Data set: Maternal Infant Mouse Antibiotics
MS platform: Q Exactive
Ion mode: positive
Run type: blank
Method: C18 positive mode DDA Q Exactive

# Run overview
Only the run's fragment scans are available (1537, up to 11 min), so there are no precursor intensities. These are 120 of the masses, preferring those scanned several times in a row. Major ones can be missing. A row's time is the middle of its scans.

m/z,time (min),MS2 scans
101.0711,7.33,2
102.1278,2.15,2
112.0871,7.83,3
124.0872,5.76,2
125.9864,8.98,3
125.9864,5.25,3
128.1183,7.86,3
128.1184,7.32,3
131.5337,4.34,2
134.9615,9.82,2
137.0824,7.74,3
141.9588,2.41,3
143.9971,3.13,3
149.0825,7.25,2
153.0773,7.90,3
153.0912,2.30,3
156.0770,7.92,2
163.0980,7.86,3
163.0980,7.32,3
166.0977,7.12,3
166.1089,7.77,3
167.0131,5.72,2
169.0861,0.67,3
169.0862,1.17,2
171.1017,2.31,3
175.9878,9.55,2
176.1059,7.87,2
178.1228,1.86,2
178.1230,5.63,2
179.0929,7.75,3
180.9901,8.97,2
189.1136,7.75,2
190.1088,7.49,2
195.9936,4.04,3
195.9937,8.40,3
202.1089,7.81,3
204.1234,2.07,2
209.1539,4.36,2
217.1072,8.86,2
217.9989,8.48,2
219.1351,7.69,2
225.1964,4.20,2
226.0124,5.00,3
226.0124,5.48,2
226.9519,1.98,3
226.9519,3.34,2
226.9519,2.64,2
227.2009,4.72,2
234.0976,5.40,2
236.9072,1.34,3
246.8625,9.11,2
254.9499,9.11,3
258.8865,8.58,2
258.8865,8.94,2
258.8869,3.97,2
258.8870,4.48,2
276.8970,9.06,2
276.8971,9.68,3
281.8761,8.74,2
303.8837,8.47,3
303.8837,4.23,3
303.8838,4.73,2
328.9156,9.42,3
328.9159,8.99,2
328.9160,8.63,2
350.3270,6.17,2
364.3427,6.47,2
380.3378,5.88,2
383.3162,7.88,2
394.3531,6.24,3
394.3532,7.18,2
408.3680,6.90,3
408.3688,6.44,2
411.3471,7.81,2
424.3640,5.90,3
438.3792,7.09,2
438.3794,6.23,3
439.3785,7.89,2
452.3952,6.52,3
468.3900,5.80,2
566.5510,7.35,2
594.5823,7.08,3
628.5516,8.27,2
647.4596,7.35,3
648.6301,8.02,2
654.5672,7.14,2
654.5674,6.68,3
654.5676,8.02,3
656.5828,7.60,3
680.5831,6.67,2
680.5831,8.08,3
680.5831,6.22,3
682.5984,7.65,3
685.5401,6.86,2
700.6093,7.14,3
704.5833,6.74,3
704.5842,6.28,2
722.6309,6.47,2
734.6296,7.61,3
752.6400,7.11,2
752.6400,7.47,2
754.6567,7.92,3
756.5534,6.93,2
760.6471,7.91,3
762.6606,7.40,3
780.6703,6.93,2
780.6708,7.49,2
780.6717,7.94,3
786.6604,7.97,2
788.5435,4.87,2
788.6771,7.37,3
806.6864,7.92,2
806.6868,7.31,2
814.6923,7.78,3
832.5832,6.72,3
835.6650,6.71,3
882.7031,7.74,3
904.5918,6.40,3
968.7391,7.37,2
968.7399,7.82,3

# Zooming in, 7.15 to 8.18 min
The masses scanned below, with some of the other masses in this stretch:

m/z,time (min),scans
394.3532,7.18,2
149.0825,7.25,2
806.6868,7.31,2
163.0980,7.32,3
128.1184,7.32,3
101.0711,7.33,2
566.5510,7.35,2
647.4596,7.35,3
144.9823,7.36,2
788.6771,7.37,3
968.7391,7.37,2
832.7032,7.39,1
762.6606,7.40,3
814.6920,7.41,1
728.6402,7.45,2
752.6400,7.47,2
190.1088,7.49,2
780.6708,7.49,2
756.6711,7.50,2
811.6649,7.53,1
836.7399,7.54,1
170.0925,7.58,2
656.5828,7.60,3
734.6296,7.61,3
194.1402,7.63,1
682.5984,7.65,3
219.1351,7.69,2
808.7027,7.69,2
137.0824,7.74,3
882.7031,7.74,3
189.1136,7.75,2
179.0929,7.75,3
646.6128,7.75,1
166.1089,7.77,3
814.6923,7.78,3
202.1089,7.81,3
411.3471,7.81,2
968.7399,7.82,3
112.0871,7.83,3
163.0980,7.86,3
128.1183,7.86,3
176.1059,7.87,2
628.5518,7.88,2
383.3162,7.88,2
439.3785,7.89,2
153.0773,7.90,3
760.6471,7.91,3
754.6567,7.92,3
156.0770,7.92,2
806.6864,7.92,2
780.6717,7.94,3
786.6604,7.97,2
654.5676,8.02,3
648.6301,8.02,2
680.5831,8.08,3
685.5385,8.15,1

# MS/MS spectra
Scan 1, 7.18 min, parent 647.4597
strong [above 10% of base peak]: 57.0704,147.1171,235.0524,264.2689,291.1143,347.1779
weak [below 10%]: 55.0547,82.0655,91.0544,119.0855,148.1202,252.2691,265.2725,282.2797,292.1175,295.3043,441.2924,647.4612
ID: Likely formula C42H63O3P ([M+H]+, ion C42H64O3P+). This scan alone may not settle the call.
Assigned peaks:
m/z 647.4612 C42H64O3P+ precursor
m/z 347.1779 C20H28O3P+
m/z 291.1143 C16H20O3P+
m/z 235.0524 C12H12O3P+
m/z 147.1171 C11H15+
m/z 57.0704 C4H9+

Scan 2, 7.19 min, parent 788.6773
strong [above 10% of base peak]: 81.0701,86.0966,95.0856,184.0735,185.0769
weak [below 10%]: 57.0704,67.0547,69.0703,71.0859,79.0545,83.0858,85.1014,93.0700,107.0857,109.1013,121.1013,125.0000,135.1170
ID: By mass alone: 109.1013 C8H13+, 95.0856 C7H11+, 93.0700 C7H9+, 86.0966 C5H12N+, 81.0701 C6H9+, 71.0859 C5H11+, 67.0547 C5H7+, 57.0704 C4H9+.

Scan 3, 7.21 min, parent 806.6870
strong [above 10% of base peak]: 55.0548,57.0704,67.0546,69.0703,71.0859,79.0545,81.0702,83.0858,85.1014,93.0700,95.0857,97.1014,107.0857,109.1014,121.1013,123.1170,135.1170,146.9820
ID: Ion formula probably C49H92NO7+.
Assigned peaks:
m/z 135.1170 C10H15+
m/z 123.1170 C9H15+
m/z 121.1013 C9H13+
m/z 109.1014 C8H13+
m/z 107.0857 C8H11+
m/z 97.1014 C7H13+
m/z 95.0857 C7H11+
m/z 93.0700 C7H9+
m/z 85.1014 C6H13+
m/z 83.0858 C6H11+
m/z 81.0702 C6H9+
m/z 79.0545 C6H7+
m/z 71.0859 C5H11+
m/z 69.0703 C5H9+
m/z 67.0546 C5H7+
m/z 57.0704 C4H9+
m/z 55.0548 C4H7+

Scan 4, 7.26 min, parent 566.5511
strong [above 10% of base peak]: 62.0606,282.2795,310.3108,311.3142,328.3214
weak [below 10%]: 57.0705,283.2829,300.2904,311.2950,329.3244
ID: Likely formula C36H71NO3 ([M+H]+, ion C36H72NO3+).
Ranked candidates for C36H71NO3 [M+H]+:
N-hexadecanoyl-N-(2-hydroxyethyl)octadecanamide, CCCCCCCCCCCCCCCCCC(=O)N(CCO)C(=O)CCCCCCCCCCCCCCC: 0.06
CCCCCCCCCCCCCCCCCC(=O)NCCOC(=O)CCCCCCCCCCCCCCC (in silico): 0.03
CCCCCCCCCCCCCCCCCC(=O)OCCNC(=O)CCCCCCCCCCCCCCC (in silico): 0.03
not listed: 0.88
Assigned peaks:
m/z 328.3214 C20H42NO2+
m/z 310.3108 C20H40NO+
m/z 300.2904 C18H38NO2+
m/z 282.2795 C18H36NO+
m/z 62.0606 C2H8NO+

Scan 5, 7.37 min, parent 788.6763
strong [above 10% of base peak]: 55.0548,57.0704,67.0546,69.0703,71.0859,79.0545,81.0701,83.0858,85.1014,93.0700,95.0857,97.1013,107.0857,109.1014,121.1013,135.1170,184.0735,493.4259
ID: By mass alone: 135.1170 C10H15+, 121.1013 C9H13+, 109.1014 C8H13+, 107.0857 C8H11+, 97.1013 C7H13+, 95.0857 C7H11+, 93.0700 C7H9+, 85.1014 C6H13+, 83.0858 C6H11+, 81.0701 C6H9+, 79.0545 C6H7+, 71.0859 C5H11+, 69.0703 C5H9+, 67.0546 C5H7+, 57.0704 C4H9+, 55.0548 C4H7+.

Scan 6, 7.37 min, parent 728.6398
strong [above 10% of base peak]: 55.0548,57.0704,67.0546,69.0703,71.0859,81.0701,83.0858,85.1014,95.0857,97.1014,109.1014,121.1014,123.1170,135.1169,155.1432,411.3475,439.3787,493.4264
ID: The ion is best explained as C43H86NO7+.
Assigned peaks:
m/z 439.3787 C27H51O4+
m/z 411.3475 C25H47O4+
m/z 155.1432 C10H19O+
m/z 135.1169 C10H15+
m/z 123.1170 C9H15+
m/z 121.1014 C9H13+
m/z 109.1014 C8H13+
m/z 97.1014 C7H13+
m/z 95.0857 C7H11+
m/z 85.1014 C6H13+
m/z 83.0858 C6H11+
m/z 81.0701 C6H9+
m/z 71.0859 C5H11+
m/z 69.0703 C5H9+
m/z 67.0546 C5H7+
m/z 57.0704 C4H9+
m/z 55.0548 C4H7+

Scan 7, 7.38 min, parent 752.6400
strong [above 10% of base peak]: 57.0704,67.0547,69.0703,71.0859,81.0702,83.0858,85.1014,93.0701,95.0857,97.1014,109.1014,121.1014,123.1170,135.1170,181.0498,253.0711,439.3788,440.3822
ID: Ion formula probably C45H86NO7+.
Assigned peaks:
m/z 439.3788 C27H51O4+
m/z 253.0711 C12H13O6+
m/z 181.0498 C9H9O4+
m/z 135.1170 C10H15+
m/z 123.1170 C9H15+
m/z 121.1014 C9H13+
m/z 109.1014 C8H13+
m/z 97.1014 C7H13+
m/z 95.0857 C7H11+
m/z 93.0701 C7H9+
m/z 85.1014 C6H13+
m/z 83.0858 C6H11+
m/z 81.0702 C6H9+
m/z 71.0859 C5H11+
m/z 69.0703 C5H9+
m/z 67.0547 C5H7+
m/z 57.0704 C4H9+

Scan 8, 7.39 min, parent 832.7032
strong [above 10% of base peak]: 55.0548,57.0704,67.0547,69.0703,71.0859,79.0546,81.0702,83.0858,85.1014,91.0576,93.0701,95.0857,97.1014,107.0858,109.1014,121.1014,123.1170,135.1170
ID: Ion formula probably C51H94NO7+.
Assigned peaks:
m/z 135.1170 C10H15+
m/z 123.1170 C9H15+
m/z 121.1014 C9H13+
m/z 109.1014 C8H13+
m/z 107.0858 C8H11+
m/z 97.1014 C7H13+
m/z 95.0857 C7H11+
m/z 93.0701 C7H9+
m/z 85.1014 C6H13+
m/z 83.0858 C6H11+
m/z 81.0702 C6H9+
m/z 79.0546 C6H7+
m/z 71.0859 C5H11+
m/z 69.0703 C5H9+
m/z 67.0547 C5H7+
m/z 57.0704 C4H9+
m/z 55.0548 C4H7+

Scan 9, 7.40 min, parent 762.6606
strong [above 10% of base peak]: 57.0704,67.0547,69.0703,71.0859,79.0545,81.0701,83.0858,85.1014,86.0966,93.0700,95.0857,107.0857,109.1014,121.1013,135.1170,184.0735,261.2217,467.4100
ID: By mass alone: 135.1170 C10H15+, 121.1013 C9H13+, 109.1014 C8H13+, 107.0857 C8H11+, 95.0857 C7H11+, 93.0700 C7H9+, 86.0966 C5H12N+, 85.1014 C6H13+, 83.0858 C6H11+, 81.0701 C6H9+, 79.0545 C6H7+, 71.0859 C5H11+, 69.0703 C5H9+, 67.0547 C5H7+, 57.0704 C4H9+.

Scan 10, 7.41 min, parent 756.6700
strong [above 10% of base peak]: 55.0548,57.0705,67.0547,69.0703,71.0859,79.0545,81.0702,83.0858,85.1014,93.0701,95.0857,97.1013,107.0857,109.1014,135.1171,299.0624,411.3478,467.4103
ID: Ion formula probably C45H90NO7+.
Assigned peaks:
m/z 467.4103 C29H55O4+
m/z 411.3478 C25H47O4+
m/z 135.1171 C10H15+
m/z 109.1014 C8H13+
m/z 107.0857 C8H11+
m/z 97.1013 C7H13+
m/z 95.0857 C7H11+
m/z 93.0701 C7H9+
m/z 85.1014 C6H13+
m/z 83.0858 C6H11+
m/z 81.0702 C6H9+
m/z 79.0545 C6H7+
m/z 71.0859 C5H11+
m/z 69.0703 C5H9+
m/z 67.0547 C5H7+
m/z 57.0705 C4H9+
m/z 55.0548 C4H7+

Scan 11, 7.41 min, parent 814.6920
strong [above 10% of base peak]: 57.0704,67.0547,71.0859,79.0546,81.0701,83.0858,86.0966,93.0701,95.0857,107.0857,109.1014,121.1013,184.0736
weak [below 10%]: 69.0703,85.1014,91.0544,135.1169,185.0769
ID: By mass alone: 135.1169 C10H15+, 121.1013 C9H13+, 109.1014 C8H13+, 107.0857 C8H11+, 95.0857 C7H11+, 93.0701 C7H9+, 91.0544 C7H7+, 86.0966 C5H12N+, 85.1014 C6H13+, 83.0858 C6H11+, 81.0701 C6H9+, 79.0546 C6H7+, 71.0859 C5H11+, 69.0703 C5H9+, 67.0547 C5H7+, 57.0704 C4H9+.

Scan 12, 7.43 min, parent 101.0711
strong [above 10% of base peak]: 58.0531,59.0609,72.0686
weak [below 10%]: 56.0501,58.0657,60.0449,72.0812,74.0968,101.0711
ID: Likely formula C4H8N2O ([M+H]+, ion C4H9N2O+).
Assigned peaks:
m/z 101.0711 C4H9N2O+ precursor
m/z 60.0449 C2H6NO+ (loss of C2H3N)
m/z 59.0609 C2H7N2+ (loss of C2H2O)
m/z 58.0657 C3H8N+ (loss of HNCO)

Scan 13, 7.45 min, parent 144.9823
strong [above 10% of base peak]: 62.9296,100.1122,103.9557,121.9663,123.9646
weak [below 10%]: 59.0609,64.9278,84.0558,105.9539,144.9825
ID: Reads as inorganic or metal-containing ion.

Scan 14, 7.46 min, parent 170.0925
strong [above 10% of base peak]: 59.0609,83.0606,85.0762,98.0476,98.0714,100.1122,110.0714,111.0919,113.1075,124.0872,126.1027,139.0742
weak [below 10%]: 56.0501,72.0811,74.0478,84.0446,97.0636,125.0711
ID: Likely formula C7H11N3O2 ([M+H]+, ion C7H12N3O2+).
Ranked candidates:
1-Methyl-L-histidine, Cn1cnc(CC(N)C(=O)O)c1 as [M+H]+: 0.06
3-methylhistidine, C[n+]1c[nH]cc1CC(N)C(=O)O as [M+H]+: 0.06
2-(1H-imidazol-5-ylmethylamino)propanoic acid, CC(NCc1cnc[nH]1)C(=O)O as [M+H]+: 0.04
not listed: 0.84
Assigned peaks:
m/z 139.0742 C6H9N3O+•
m/z 126.1027 C6H12N3+ (loss of CO2)
m/z 125.0711 C6H9N2O+ (loss of CH3NO)
m/z 124.0872 C6H10N3+ (loss of CH2O2)
m/z 111.0919 C6H11N2+ (loss of CHNO2)
m/z 110.0714 C5H8N3+ (loss of C2H4O2)
m/z 98.0714 C4H8N3+ (loss of C3H4O2)
m/z 85.0762 C4H9N2+ (loss of C3H3NO2)
m/z 84.0446 C4H6NO+ (loss of C3H6N2O)
m/z 83.0606 C4H7N2+ (loss of C3H5NO2)
m/z 72.0811 C4H10N+ (loss of C3H2N2O2)
m/z 59.0609 C2H7N2+
m/z 56.0501 C3H6N+

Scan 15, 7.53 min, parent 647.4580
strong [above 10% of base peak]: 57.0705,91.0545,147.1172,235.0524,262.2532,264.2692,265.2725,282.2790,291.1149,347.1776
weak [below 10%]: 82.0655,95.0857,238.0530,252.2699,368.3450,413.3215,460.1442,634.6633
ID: By mass alone: 147.1172 C11H15+, 95.0857 C7H11+, 91.0545 C7H7+, 82.0655 C5H8N+, 57.0705 C4H9+.

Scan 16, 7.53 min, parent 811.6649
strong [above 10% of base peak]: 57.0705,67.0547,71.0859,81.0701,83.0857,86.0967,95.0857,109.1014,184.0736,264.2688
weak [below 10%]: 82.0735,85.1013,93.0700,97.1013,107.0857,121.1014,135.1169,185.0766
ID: By mass alone: 135.1169 C10H15+, 121.1014 C9H13+, 109.1014 C8H13+, 107.0857 C8H11+, 97.1013 C7H13+, 95.0857 C7H11+, 93.0700 C7H9+, 86.0967 C5H12N+, 85.1013 C6H13+, 83.0857 C6H11+, 81.0701 C6H9+, 71.0859 C5H11+, 67.0547 C5H7+, 57.0705 C4H9+.

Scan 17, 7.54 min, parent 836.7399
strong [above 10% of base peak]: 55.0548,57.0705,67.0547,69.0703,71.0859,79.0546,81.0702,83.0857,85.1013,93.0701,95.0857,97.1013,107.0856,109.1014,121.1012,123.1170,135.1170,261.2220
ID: By mass alone: 135.1170 C10H15+, 123.1170 C9H15+, 121.1012 C9H13+, 109.1014 C8H13+, 107.0856 C8H11+, 97.1013 C7H13+, 95.0857 C7H11+, 93.0701 C7H9+, 85.1013 C6H13+, 83.0857 C6H11+, 81.0702 C6H9+, 79.0546 C6H7+, 71.0859 C5H11+, 69.0703 C5H9+, 67.0547 C5H7+, 57.0705 C4H9+, 55.0548 C4H7+.

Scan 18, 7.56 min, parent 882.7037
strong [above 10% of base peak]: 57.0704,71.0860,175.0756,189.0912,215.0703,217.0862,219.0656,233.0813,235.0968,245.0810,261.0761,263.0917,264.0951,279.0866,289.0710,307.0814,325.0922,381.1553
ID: By mass alone: 71.0860 C5H11+, 57.0704 C4H9+.

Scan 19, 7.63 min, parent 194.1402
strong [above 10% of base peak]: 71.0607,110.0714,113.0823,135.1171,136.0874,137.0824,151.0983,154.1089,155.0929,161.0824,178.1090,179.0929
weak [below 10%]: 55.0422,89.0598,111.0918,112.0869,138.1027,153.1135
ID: Composition C9H16N5+; not identified further. Another ion of the same compound would help confirm this.
Assigned peaks:
m/z 178.1090 C8H12N5+ (loss of CH4)
m/z 154.1089 C6H12N5+ (loss of C3H4)
m/z 153.1135 C7H13N4+ (loss of C2H3N)
m/z 151.0983 C7H11N4+ (loss of C2H5N)
m/z 138.1027 C7H12N3+ (loss of C2H4N2)
m/z 137.0824 C6H9N4+ (loss of C3H7N)
m/z 136.0874 C7H10N3+ (loss of C2H6N2)
m/z 113.0823 C4H9N4+ (loss of C5H7N)
m/z 112.0869 C5H10N3+ (loss of C4H6N2)
m/z 111.0918 C6H11N2+ (loss of C3H5N3)
m/z 110.0714 C5H8N3+ (loss of C4H8N2)
m/z 71.0607 C3H7N2+

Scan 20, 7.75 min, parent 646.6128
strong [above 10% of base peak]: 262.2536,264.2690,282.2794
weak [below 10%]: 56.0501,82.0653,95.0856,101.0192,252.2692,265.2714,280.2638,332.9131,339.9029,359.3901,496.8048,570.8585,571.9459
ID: Lipid: Cer 18:1;O2/24:2 (C42H79NO3, [M+H]+).
Assigned peaks:
m/z 282.2794 C18H36NO+
m/z 264.2690 C18H34N+
m/z 262.2536 C18H32N+
m/z 252.2692 C17H34N+
m/z 82.0653 C5H8N+

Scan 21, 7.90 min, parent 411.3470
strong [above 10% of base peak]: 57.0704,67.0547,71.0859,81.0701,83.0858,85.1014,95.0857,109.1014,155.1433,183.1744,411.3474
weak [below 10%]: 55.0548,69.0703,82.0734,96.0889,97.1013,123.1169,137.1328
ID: Composition C25H47O4+; not identified further.
Assigned peaks:
m/z 411.3474 C25H47O4+ precursor
m/z 183.1744 C12H23O+
m/z 155.1433 C10H19O+
m/z 137.1328 C10H17+
m/z 123.1169 C9H15+
m/z 109.1014 C8H13+
m/z 97.1013 C7H13+
m/z 95.0857 C7H11+
m/z 85.1014 C6H13+
m/z 83.0858 C6H11+
m/z 81.0701 C6H9+
m/z 71.0859 C5H11+
m/z 69.0703 C5H9+
m/z 67.0547 C5H7+
m/z 57.0704 C4H9+
m/z 55.0548 C4H7+

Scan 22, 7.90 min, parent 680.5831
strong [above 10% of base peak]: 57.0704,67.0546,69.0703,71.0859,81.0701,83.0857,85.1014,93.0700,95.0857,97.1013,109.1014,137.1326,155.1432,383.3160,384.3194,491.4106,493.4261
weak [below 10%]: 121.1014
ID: Level 3: TG 38:2 | C41H74O6 | [M+NH4]+.
Assigned peaks:
m/z 493.4261 C31H57O4+
m/z 491.4106 C31H55O4+
m/z 383.3160 C23H43O4+
m/z 155.1432 C10H19O+
m/z 137.1326 C10H17+
m/z 121.1014 C9H13+
m/z 109.1014 C8H13+
m/z 97.1013 C7H13+
m/z 95.0857 C7H11+
m/z 93.0700 C7H9+
m/z 85.1014 C6H13+
m/z 83.0857 C6H11+
m/z 81.0701 C6H9+
m/z 71.0859 C5H11+
m/z 69.0703 C5H9+
m/z 67.0546 C5H7+
m/z 57.0704 C4H9+

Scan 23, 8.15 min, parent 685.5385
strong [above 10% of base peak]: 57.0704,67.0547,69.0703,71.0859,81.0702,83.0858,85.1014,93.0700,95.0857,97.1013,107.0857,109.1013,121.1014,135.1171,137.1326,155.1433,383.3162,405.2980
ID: This mass peaks at the same time as that of scan 22, and the two masses fit one molecule, C41H74O6, as [M+NH4]+ there and [M+Na]+ here. That would make the ion C41H74NaO6+.
Assigned peaks:
m/z 405.2980 C23H42NaO4+
m/z 383.3162 C23H43O4+
m/z 155.1433 C10H19O+
m/z 137.1326 C10H17+
m/z 135.1171 C10H15+
m/z 121.1014 C9H13+
m/z 109.1013 C8H13+
m/z 107.0857 C8H11+
m/z 97.1013 C7H13+
m/z 95.0857 C7H11+
m/z 93.0700 C7H9+
m/z 85.1014 C6H13+
m/z 83.0858 C6H11+
m/z 81.0702 C6H9+
m/z 71.0859 C5H11+
m/z 69.0703 C5H9+
m/z 67.0547 C5H7+
m/z 57.0704 C4H9+

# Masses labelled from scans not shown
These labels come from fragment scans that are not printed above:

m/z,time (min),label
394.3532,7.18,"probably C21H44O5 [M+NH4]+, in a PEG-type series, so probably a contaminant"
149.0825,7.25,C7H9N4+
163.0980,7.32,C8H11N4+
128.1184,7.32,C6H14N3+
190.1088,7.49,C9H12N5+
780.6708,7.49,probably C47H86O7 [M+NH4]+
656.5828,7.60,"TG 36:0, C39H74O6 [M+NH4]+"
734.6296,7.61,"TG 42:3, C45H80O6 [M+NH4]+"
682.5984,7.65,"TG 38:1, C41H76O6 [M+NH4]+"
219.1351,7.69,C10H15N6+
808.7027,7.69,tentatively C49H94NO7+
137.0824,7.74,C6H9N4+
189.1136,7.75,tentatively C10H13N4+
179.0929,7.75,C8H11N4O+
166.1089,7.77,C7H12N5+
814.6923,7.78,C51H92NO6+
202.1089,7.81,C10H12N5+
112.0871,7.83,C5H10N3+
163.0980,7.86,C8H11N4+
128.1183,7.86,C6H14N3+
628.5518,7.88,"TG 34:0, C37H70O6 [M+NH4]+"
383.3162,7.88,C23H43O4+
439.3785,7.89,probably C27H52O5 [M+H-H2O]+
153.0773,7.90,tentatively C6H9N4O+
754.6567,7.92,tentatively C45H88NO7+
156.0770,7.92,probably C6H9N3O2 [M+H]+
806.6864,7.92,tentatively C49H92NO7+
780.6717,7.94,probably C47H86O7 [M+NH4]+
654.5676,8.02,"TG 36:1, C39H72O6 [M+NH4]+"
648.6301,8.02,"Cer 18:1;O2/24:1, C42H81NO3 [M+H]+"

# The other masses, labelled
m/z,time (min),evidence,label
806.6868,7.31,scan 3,tentatively C49H92NO7+
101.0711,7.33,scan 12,probably C4H8N2O [M+H]+
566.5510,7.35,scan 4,probably C36H71NO3 [M+H]+
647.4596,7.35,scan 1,probably C42H63O3P [M+H]+
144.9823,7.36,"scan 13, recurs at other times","probably an inorganic or metal-containing ion (perhaps background, or a peak's tail)"
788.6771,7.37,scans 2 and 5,unknown
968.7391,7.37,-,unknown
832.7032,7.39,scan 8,tentatively C51H94NO7+
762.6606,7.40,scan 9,unknown
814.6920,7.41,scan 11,unknown
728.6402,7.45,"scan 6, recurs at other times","C43H86NO7+ (perhaps background, or a peak's tail)"
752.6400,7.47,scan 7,tentatively C45H86NO7+
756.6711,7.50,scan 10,tentatively C45H90NO7+
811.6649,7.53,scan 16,unknown
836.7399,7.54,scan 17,unknown
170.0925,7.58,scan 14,probably C7H11N3O2 [M+H]+
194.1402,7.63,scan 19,probably C9H16N5+
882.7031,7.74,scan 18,unknown
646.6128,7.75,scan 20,"Cer 18:1;O2/24:2, C42H79NO3 [M+H]+"
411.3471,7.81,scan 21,C25H47O4+
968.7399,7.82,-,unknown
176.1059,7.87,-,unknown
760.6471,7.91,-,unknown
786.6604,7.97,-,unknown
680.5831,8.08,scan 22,"TG 38:2, C41H74O6 [M+NH4]+"
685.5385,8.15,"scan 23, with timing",probably [M+Na]+ of the molecule that gives 680.5831 (TG 38:2)

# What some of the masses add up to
- At 8.08 min, 2 masses probably come from one molecule, TG 38:2 (C41H74O6): 680.5831 [M+NH4]+ and 685.5385 [M+Na]+.